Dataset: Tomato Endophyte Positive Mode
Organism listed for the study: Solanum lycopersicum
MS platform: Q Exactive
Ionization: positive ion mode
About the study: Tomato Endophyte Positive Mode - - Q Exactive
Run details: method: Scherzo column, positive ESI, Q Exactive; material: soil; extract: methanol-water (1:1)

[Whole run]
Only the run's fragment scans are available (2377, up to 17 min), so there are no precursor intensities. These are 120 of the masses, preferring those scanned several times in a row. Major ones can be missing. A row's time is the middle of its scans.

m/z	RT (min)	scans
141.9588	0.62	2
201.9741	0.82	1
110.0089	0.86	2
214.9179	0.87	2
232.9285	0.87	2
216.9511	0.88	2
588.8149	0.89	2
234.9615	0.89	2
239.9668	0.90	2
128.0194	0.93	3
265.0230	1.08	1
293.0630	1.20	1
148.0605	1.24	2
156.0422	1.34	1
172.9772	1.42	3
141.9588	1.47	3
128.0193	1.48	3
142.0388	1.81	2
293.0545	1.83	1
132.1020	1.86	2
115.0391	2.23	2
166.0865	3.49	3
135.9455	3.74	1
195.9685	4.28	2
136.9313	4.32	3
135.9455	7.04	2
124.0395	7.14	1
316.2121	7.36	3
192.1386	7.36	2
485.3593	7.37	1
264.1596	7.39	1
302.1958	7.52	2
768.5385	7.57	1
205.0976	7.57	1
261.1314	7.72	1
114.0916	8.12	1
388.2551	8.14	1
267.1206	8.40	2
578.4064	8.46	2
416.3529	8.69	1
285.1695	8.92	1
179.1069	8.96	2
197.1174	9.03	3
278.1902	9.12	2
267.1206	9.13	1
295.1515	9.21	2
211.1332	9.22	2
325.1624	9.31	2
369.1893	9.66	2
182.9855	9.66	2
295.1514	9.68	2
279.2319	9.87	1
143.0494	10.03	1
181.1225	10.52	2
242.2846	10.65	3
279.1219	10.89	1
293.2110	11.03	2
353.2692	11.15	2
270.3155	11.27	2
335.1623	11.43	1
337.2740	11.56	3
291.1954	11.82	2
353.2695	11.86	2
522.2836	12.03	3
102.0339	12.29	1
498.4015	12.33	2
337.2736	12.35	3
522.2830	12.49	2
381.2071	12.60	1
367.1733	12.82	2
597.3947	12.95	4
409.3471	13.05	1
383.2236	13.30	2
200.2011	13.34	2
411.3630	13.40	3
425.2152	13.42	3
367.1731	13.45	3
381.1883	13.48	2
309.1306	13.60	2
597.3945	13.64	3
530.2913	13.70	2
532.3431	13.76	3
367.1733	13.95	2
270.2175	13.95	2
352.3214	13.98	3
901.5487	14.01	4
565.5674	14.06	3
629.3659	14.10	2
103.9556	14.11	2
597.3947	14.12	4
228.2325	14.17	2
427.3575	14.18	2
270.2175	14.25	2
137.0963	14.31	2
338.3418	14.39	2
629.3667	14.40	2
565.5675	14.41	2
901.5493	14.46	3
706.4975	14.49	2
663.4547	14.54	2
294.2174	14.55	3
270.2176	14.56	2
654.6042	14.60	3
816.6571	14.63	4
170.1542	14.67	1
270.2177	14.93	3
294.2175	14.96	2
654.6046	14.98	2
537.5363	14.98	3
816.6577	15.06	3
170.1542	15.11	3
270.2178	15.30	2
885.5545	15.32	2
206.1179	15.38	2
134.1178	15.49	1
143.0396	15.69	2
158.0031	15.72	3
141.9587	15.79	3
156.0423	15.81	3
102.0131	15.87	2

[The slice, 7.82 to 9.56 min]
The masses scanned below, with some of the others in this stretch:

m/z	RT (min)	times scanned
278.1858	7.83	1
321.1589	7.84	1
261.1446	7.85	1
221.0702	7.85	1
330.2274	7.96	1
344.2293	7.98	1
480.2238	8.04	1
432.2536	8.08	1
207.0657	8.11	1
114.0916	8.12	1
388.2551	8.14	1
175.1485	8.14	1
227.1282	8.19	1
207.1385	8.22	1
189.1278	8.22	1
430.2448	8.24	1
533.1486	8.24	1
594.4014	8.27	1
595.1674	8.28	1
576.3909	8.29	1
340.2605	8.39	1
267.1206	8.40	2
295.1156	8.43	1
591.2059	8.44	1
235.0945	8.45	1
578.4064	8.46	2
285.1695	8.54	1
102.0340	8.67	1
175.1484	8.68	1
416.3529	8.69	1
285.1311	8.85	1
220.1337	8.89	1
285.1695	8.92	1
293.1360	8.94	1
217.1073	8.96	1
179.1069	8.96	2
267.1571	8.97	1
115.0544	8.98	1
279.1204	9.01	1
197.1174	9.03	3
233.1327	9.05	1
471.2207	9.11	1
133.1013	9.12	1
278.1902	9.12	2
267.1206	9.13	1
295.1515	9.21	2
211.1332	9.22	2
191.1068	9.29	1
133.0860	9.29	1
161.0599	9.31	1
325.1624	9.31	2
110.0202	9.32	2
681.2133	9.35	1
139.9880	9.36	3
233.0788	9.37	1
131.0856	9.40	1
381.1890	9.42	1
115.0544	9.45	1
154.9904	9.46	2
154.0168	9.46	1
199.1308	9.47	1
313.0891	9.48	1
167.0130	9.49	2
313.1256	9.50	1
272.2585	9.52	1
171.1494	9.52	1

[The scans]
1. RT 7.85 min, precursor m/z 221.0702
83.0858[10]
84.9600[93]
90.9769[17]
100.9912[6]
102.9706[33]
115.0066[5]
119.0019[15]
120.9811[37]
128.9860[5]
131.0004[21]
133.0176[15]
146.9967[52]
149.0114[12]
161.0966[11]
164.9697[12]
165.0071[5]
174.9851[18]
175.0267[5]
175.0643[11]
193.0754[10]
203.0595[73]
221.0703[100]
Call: Probably not a sample metabolite as such: calcium adduct ion, CaC7H17O5+. (p = 0.74)

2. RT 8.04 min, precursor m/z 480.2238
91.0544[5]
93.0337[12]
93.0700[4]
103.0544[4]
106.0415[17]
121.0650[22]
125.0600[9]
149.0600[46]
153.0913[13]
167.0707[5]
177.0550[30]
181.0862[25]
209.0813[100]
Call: Likely formula C24H30O9 ([M+NH4]+, ion C24H34NO9+). (p = 0.96).
Assigned peaks: 209.0813 = C11H13O4+; 181.0862 = C10H13O3+; 177.0550 = C10H9O3+; 167.0707 = C9H11O3+; 153.0913 = C9H13O2+; 149.0600 = C9H9O2+; 125.0600 = C7H9O2+; 121.0650 = C8H9O+; 106.0415 = C7H6O+•; 93.0337 = C6H5O+; 91.0544 = C7H7+

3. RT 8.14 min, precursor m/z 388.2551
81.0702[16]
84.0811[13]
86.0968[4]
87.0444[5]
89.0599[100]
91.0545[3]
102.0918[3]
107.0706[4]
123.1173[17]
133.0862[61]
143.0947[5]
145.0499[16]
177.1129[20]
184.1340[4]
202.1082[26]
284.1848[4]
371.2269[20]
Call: Ion formula C16H38NO9+; adduct and structure open. (p = 0.99). Class: Organooxygen compounds.
Assigned peaks: 371.2269 = C16H35O9+; 202.1082 = C9H16NO4+; 184.1340 = C10H18NO2+; 177.1129 = C8H17O4+; 145.0499 = C6H9O4+; 133.0862 = C6H13O3+; 123.1173 = C9H15+; 89.0599 = C4H9O2+; 87.0444 = C4H7O2+; 81.0702 = C6H9+

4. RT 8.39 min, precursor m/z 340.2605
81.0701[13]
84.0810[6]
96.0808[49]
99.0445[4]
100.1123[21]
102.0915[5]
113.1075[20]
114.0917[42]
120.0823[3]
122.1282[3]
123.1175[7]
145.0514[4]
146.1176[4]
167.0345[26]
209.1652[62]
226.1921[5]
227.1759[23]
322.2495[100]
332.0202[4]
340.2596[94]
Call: Likely O=C1CCCCCNC(=O)CCCCCNC(=O)CCCCCN1 (C18H33N3O3, [M+H]+). (p = 0.73). Class: Lactams.
Candidates for C18H33N3O3 [M+H]+, with the chance of each: O=C1CCCCCNC(=O)CCCCCNC(=O)CCCCCN1 (0.73); not listed (0.27)
Assigned peaks: 340.2596 = C18H34N3O3+ (precursor); 322.2495 = C18H32N3O2+; 227.1759 = C12H23N2O2+; 226.1921 = C12H24N3O+; 209.1652 = C12H21N2O+; 146.1176 = C7H16NO2+; 123.1175 = C9H15+; 114.0917 = C6H12NO+; 113.1075 = C6H13N2+; 102.0915 = C5H12NO+; 100.1123 = C6H14N+; 96.0808 = C6H10N+; 84.0810 = C5H10N+; 81.0701 = C6H9+

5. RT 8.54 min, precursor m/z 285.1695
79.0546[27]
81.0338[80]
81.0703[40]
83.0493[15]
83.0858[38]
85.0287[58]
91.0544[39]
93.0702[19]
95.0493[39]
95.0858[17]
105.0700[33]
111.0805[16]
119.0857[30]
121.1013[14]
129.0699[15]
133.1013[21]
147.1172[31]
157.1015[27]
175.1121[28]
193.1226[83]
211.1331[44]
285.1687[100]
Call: Ion formula C15H25O5+; adduct and structure open. (p = 1.00). Class: Fatty Acyls.
Assigned peaks: 285.1687 = C15H25O5+ (precursor); 211.1331 = C12H19O3+; 193.1226 = C12H17O2+; 175.1121 = C12H15O+; 157.1015 = C12H13+; 147.1172 = C11H15+; 133.1013 = C10H13+; 129.0699 = C10H9+; 121.1013 = C9H13+; 119.0857 = C9H11+; 111.0805 = C7H11O+; 105.0700 = C8H9+; 95.0858 = C7H11+; 95.0493 = C6H7O+; 93.0702 = C7H9+; 91.0544 = C7H7+; 85.0287 = C4H5O2+; 83.0858 = C6H11+; 83.0493 = C5H7O+; 81.0703 = C6H9+; 81.0338 = C5H5O+; 79.0546 = C6H7+

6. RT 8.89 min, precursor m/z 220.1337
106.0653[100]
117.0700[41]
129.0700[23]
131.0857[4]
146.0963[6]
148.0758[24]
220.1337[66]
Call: Likely formula C13H17NO2 ([M+H]+, ion C13H18NO2+). (p = 0.72).
Assigned peaks: 220.1337 = C13H18NO2+ (precursor); 148.0758 = C9H10NO+; 146.0963 = C10H12N+; 131.0857 = C10H11+; 129.0700 = C10H9+; 117.0700 = C9H9+; 106.0653 = C7H8N+

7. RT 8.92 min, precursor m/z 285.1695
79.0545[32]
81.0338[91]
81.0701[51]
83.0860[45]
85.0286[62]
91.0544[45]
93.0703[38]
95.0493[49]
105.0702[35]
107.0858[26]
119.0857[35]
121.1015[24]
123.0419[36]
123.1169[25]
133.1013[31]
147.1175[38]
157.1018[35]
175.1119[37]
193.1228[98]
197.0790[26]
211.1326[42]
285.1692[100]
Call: Ion formula C15H25O5+; adduct and structure open. (p = 1.00).
Assigned peaks: 285.1692 = C15H25O5+ (precursor); 211.1326 = C12H19O3+; 193.1228 = C12H17O2+; 175.1119 = C12H15O+; 157.1018 = C12H13+; 147.1175 = C11H15+; 133.1013 = C10H13+; 123.1169 = C9H15+; 121.1015 = C9H13+; 119.0857 = C9H11+; 107.0858 = C8H11+; 105.0702 = C8H9+; 95.0493 = C6H7O+; 93.0703 = C7H9+; 91.0544 = C7H7+; 85.0286 = C4H5O2+; 83.0860 = C6H11+; 81.0701 = C6H9+; 81.0338 = C5H5O+; 79.0545 = C6H7+

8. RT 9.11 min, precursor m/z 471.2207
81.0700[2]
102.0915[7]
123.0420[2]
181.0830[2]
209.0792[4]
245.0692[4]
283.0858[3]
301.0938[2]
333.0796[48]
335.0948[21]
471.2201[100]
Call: Likely formula C21H36O10 ([M+Na]+, ion C21H36NaO10+). (p = 0.94).
Candidates for C21H36O10 [M+Na]+, with the chance of each: CC(C)=CCCC(C)=CCOC1OC(COC2OC(CO)C(O)C2O)C(O)C(O)C1O (0.09); Linalyl beta-vicianoside, C=CC(C)(CCC=C(C)C)OC1OC(COC2OCC(O)C(O)C2O)C(O)C(O)C1O (0.06); C=CC(C)(CCC=C(C)C)OC1OC(COC2OC(CO)C(O)C2O)C(O)C(O)C1O (0.05); C=CC(C)(CCC=C(C)C)OC1OC(COC2OCC(O)(CO)C2O)C(O)C(O)C1O (0.04); not listed (0.76)
Assigned peaks: 471.2201 = C21H36NaO10+ (precursor); 335.0948 = C11H20NaO10+; 333.0796 = C11H18NaO10+; 209.0792 = C9H14NaO4+

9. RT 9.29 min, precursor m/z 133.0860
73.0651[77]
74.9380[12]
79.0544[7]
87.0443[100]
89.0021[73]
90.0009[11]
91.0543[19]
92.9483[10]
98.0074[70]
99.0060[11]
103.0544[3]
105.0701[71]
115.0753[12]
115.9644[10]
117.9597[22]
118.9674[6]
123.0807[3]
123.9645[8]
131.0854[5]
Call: Likely formula C6H12O3 ([M+H]+, ion C6H13O3+). Much of the strong signal is not assigned to this ion.

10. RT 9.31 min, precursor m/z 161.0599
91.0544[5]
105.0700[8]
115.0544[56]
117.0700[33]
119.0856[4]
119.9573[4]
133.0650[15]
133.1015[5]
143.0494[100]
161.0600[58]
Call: Likely formula C10H8O2 ([M+H]+, ion C10H9O2+). (p = 0.88).
Assigned peaks: 161.0600 = C10H9O2+ (precursor); 143.0494 = C10H7O+; 133.0650 = C9H9O+; 117.0700 = C9H9+; 115.0544 = C9H7+; 105.0700 = C8H9+; 91.0544 = C7H7+

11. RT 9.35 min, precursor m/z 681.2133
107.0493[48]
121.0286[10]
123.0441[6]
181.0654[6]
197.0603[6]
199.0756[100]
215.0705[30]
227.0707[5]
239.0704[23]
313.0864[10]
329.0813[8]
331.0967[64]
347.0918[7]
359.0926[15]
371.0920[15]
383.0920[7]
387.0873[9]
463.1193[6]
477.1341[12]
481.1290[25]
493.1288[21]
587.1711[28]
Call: Likely formula C42H32O9 ([M+H]+, ion C42H33O9+). (p = 0.93). Class: 2-arylbenzofuran flavonoids.
Assigned peaks: 587.1711 = C36H27O8+; 493.1288 = C30H21O7+; 481.1290 = C29H21O7+; 477.1341 = C30H21O6+; 463.1193 = C29H19O6+; 387.0873 = C23H15O6+; 383.0920 = C24H15O5+; 371.0920 = C23H15O5+; 359.0926 = C22H15O5+; 347.0918 = C21H15O5+; 331.0967 = C21H15O4+; 329.0813 = C21H13O4+; 313.0864 = C21H13O3+; 239.0704 = C15H11O3+; 227.0707 = C14H11O3+; 215.0705 = C13H11O3+; 199.0756 = C13H11O2+; 197.0603 = C13H9O2+; 181.0654 = C13H9O+; 123.0441 = C7H7O2+; 121.0286 = C7H5O2+; 107.0493 = C7H7O+

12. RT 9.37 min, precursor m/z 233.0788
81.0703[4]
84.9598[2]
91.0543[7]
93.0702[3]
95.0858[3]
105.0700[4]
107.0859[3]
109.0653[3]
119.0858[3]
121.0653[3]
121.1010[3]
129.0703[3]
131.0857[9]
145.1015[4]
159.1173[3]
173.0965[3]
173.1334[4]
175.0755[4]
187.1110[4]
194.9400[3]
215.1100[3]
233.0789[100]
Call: Tentative composition C11H14NaO4+. (p = 0.71).
Assigned peaks: 233.0789 = C11H14NaO4+ (precursor); 175.0755 = C11H11O2+; 131.0857 = C10H11+; 129.0703 = C10H9+; 121.1010 = C9H13+; 121.0653 = C8H9O+; 119.0858 = C9H11+; 109.0653 = C7H9O+; 107.0859 = C8H11+; 105.0700 = C8H9+; 95.0858 = C7H11+; 93.0702 = C7H9+; 91.0543 = C7H7+; 81.0703 = C6H9+

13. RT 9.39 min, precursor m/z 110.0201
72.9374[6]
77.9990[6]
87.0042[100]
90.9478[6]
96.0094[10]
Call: Reads as inorganic or metal-containing ion. (p = 0.92)

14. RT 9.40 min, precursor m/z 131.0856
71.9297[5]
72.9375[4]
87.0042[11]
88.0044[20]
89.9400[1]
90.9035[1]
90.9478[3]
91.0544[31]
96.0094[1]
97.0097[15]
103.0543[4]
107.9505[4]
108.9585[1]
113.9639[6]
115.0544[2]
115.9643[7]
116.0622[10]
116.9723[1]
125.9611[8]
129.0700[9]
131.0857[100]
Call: Tentative composition C10H11+.

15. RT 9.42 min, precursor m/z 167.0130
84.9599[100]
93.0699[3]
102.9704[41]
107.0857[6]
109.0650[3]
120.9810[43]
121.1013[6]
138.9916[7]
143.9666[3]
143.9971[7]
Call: Reads as inorganic or metal-containing ion. (p = 0.80)

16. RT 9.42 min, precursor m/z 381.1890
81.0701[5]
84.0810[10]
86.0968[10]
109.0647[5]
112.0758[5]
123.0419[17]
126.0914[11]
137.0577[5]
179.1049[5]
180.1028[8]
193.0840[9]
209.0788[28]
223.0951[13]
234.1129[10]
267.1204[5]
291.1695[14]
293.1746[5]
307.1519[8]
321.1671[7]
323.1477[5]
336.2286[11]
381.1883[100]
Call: Mass differences fit C2H4O2 to 321.1671. Small ions: 86.0968 C5H12N+, 84.0810 C5H10N+, 81.0701 C6H9+. Formula: undetermined. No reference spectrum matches.

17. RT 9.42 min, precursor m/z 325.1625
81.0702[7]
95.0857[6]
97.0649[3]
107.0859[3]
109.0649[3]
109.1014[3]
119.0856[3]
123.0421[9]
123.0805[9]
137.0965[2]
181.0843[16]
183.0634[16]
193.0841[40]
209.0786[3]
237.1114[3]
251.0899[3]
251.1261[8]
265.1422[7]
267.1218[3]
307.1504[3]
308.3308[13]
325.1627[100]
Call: Likely formula C15H26O6 ([M+Na]+, ion C15H26NaO6+). (p = 0.82).
Assigned peaks: 325.1627 = C15H26NaO6+ (precursor); 265.1422 = C13H22NaO4+; 251.1261 = C12H20NaO4+; 251.0899 = C11H16NaO5+; 209.0786 = C9H14NaO4+; 193.0841 = C9H14NaO3+; 183.0634 = C7H12NaO4+; 181.0843 = C8H14NaO3+; 137.0965 = C9H13O+; 123.0805 = C8H11O+; 123.0421 = C5H8NaO2+; 119.0856 = C9H11+; 109.1014 = C8H13+; 109.0649 = C7H9O+; 107.0859 = C8H11+; 97.0649 = C6H9O+; 95.0857 = C7H11+; 81.0702 = C6H9+

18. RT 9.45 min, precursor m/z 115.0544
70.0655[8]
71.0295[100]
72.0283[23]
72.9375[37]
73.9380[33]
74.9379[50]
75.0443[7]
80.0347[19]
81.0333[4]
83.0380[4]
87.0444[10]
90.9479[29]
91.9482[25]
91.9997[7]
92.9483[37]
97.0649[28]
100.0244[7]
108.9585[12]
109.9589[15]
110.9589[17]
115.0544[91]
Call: Tentative composition C9H7+. May be an in-source fragment. Much of the strong signal is not assigned to this ion.

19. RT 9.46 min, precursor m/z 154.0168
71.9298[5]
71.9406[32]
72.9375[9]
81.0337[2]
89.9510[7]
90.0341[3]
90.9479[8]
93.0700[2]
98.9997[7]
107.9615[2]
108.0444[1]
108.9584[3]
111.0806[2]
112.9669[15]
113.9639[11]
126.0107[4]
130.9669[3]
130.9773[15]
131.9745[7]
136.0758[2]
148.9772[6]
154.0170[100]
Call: Tentative composition C6H5ClN3+.

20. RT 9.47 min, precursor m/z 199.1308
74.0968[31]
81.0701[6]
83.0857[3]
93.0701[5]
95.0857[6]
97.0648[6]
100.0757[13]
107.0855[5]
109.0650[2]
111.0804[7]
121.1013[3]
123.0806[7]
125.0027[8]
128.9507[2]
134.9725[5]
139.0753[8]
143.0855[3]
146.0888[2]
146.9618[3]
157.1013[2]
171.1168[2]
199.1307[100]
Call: Small ions: 74.0968 C4H12N+. Formula: undetermined. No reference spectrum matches.

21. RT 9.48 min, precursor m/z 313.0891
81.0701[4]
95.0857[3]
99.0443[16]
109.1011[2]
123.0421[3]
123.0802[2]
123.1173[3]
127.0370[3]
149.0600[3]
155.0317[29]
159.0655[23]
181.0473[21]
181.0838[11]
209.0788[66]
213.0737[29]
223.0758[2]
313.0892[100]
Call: Likely formula C12H18O8 ([M+Na]+, ion C12H18NaO8+). (p = 0.73).
Candidates for C12H18O8 [M+Na]+, with the chance of each: COC(=O)CCC(=O)OCCOC(=O)CCC(=O)OC (0.10); 2-(2-acetyloxypropanoyloxy)ethyl 2-acetyloxypropanoate, CC(=O)OC(C)C(=O)OCCOC(=O)C(C)OC(C)=O (0.05); not listed (0.85)
Assigned peaks: 313.0892 = C12H18NaO8+ (precursor); 213.0737 = C8H14NaO5+; 209.0788 = C9H14NaO4+; 181.0838 = C8H14NaO3+; 181.0473 = C7H10NaO4+; 159.0655 = C7H11O4+; 155.0317 = C5H8NaO4+; 127.0370 = C4H8NaO3+; 123.0421 = C5H8NaO2+; 99.0443 = C5H7O2+; 95.0857 = C7H11+; 81.0701 = C6H9+

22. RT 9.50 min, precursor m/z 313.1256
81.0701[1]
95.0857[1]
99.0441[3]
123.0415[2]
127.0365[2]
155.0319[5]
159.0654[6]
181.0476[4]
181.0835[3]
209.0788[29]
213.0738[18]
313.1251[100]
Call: Likely formula C13H22O7 ([M+Na]+, ion C13H22NaO7+). (p = 0.94).
Assigned peaks: 313.1251 = C13H22NaO7+ (precursor); 213.0738 = C8H14NaO5+; 209.0788 = C9H14NaO4+; 181.0835 = C8H14NaO3+; 181.0476 = C7H10NaO4+; 159.0654 = C7H11O4+; 155.0319 = C5H8NaO4+; 127.0365 = C4H8NaO3+; 123.0415 = C5H8NaO2+; 99.0441 = C5H7O2+

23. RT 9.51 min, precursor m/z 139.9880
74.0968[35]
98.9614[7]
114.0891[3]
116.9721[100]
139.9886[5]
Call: Reads as inorganic or metal-containing ion. (p = 0.80)

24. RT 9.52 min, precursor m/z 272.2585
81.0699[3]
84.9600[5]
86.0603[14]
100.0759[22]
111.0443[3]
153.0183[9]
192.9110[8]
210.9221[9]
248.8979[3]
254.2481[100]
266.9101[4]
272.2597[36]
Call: Likely formula C16H33NO2 ([M+H]+, ion C16H34NO2+). (p = 0.78).
Candidates for C16H33NO2 [M+H]+, with the chance of each: CCCCCCCCCCCCN1CCOC(O)C1 (in silico) (0.11); not listed (0.89)
Assigned peaks: 272.2597 = C16H34NO2+ (precursor); 254.2481 = C16H32NO+; 100.0759 = C5H10NO+; 86.0603 = C4H8NO+

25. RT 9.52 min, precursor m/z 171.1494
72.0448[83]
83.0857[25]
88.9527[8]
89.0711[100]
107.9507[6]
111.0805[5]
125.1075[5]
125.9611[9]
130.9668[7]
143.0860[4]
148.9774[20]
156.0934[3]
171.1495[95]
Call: Tentatively 3-Cyclohexyl-1,1-dimethylurea, CN(C)C(=O)NC1CCCCC1 (C9H18N2O, [M+H]+). (p = 0.55).
Candidates for C9H18N2O [M+H]+, with the chance of each: 3-Cyclohexyl-1,1-dimethylurea, CN(C)C(=O)NC1CCCCC1 (0.55); not listed (0.45)
Assigned peaks: 171.1495 = C9H19N2O+ (precursor); 125.1075 = C7H13N2+; 111.0805 = C7H11O+; 89.0711 = C3H9N2O+; 83.0857 = C6H11+; 72.0448 = C3H6NO+

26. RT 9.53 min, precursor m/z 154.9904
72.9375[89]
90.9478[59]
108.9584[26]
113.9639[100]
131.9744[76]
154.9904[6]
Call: Reads as inorganic or metal-containing ion. (p = 0.80)

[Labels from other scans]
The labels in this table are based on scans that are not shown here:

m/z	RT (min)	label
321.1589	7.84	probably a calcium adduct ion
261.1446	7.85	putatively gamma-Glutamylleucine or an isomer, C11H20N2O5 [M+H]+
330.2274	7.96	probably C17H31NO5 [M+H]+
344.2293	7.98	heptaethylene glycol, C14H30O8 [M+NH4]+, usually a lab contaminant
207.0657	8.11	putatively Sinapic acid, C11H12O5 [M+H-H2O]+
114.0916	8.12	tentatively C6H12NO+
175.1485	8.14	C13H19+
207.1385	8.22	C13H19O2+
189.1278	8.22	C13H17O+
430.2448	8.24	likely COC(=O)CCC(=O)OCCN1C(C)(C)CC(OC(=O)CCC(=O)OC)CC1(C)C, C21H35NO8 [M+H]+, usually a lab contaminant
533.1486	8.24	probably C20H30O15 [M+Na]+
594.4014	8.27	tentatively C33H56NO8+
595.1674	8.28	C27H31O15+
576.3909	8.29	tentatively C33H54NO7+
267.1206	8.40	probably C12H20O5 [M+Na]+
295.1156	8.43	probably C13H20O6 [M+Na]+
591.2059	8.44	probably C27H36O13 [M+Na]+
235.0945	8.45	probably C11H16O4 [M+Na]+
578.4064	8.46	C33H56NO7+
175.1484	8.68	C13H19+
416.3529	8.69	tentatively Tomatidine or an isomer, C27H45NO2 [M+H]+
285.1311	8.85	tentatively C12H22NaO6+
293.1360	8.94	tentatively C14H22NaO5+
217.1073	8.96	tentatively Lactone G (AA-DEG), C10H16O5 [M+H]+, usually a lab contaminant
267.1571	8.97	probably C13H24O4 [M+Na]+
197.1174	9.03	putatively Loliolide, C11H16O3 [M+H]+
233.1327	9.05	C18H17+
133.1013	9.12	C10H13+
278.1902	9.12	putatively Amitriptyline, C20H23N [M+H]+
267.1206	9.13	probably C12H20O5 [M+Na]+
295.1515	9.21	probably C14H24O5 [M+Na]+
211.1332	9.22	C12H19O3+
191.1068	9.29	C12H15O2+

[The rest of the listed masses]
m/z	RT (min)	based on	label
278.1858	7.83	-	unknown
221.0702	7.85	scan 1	probably a calcium adduct ion
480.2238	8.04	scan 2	probably C24H30O9 [M+NH4]+
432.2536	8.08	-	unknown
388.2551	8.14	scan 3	C16H38NO9+
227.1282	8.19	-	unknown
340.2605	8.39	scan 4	likely O=C1CCCCCNC(=O)CCCCCNC(=O)CCCCCN1, C18H33N3O3 [M+H]+, usually a lab contaminant
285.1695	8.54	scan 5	C15H25O5+
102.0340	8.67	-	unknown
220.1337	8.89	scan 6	probably C13H17NO2 [M+H]+
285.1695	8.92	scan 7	C15H25O5+
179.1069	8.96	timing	probably [M+H-H2O]+ of the molecule that gives 197.1174 (putatively Loliolide)
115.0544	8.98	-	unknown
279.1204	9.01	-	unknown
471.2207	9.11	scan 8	probably C21H36O10 [M+Na]+
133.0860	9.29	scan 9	probably C6H12O3 [M+H]+ (the spectrum may be mixed)
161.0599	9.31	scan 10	probably C10H8O2 [M+H]+
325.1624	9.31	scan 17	probably C15H26O6 [M+Na]+
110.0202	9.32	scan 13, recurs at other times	probably an inorganic or metal-containing ion (perhaps background, or a peak's tail)
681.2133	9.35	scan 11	probably C42H32O9 [M+H]+
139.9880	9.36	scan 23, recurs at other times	probably an inorganic or metal-containing ion (perhaps background, or a peak's tail)
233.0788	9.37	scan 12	tentatively C11H14NaO4+
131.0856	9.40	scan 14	tentatively C10H11+
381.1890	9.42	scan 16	unknown
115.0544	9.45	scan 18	tentatively C9H7+ (the spectrum may be mixed)
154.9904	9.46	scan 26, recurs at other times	probably an inorganic or metal-containing ion (perhaps background, or a peak's tail)
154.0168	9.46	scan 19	tentatively C6H5ClN3+
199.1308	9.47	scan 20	unknown
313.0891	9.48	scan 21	probably C12H18O8 [M+Na]+
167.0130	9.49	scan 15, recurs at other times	probably an inorganic or metal-containing ion (perhaps background, or a peak's tail)
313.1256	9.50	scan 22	probably C13H22O7 [M+Na]+
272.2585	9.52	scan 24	probably C16H33NO2 [M+H]+
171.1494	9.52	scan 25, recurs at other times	tentatively 3-Cyclohexyl-1,1-dimethylurea, C9H18N2O [M+H]+ (perhaps background, or a peak's tail)

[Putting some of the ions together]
- At 9.03 min, 2 masses probably come from one molecule, putatively Loliolide (C11H16O3): 197.1174 [M+H]+ and 179.1069 [M+H-H2O]+.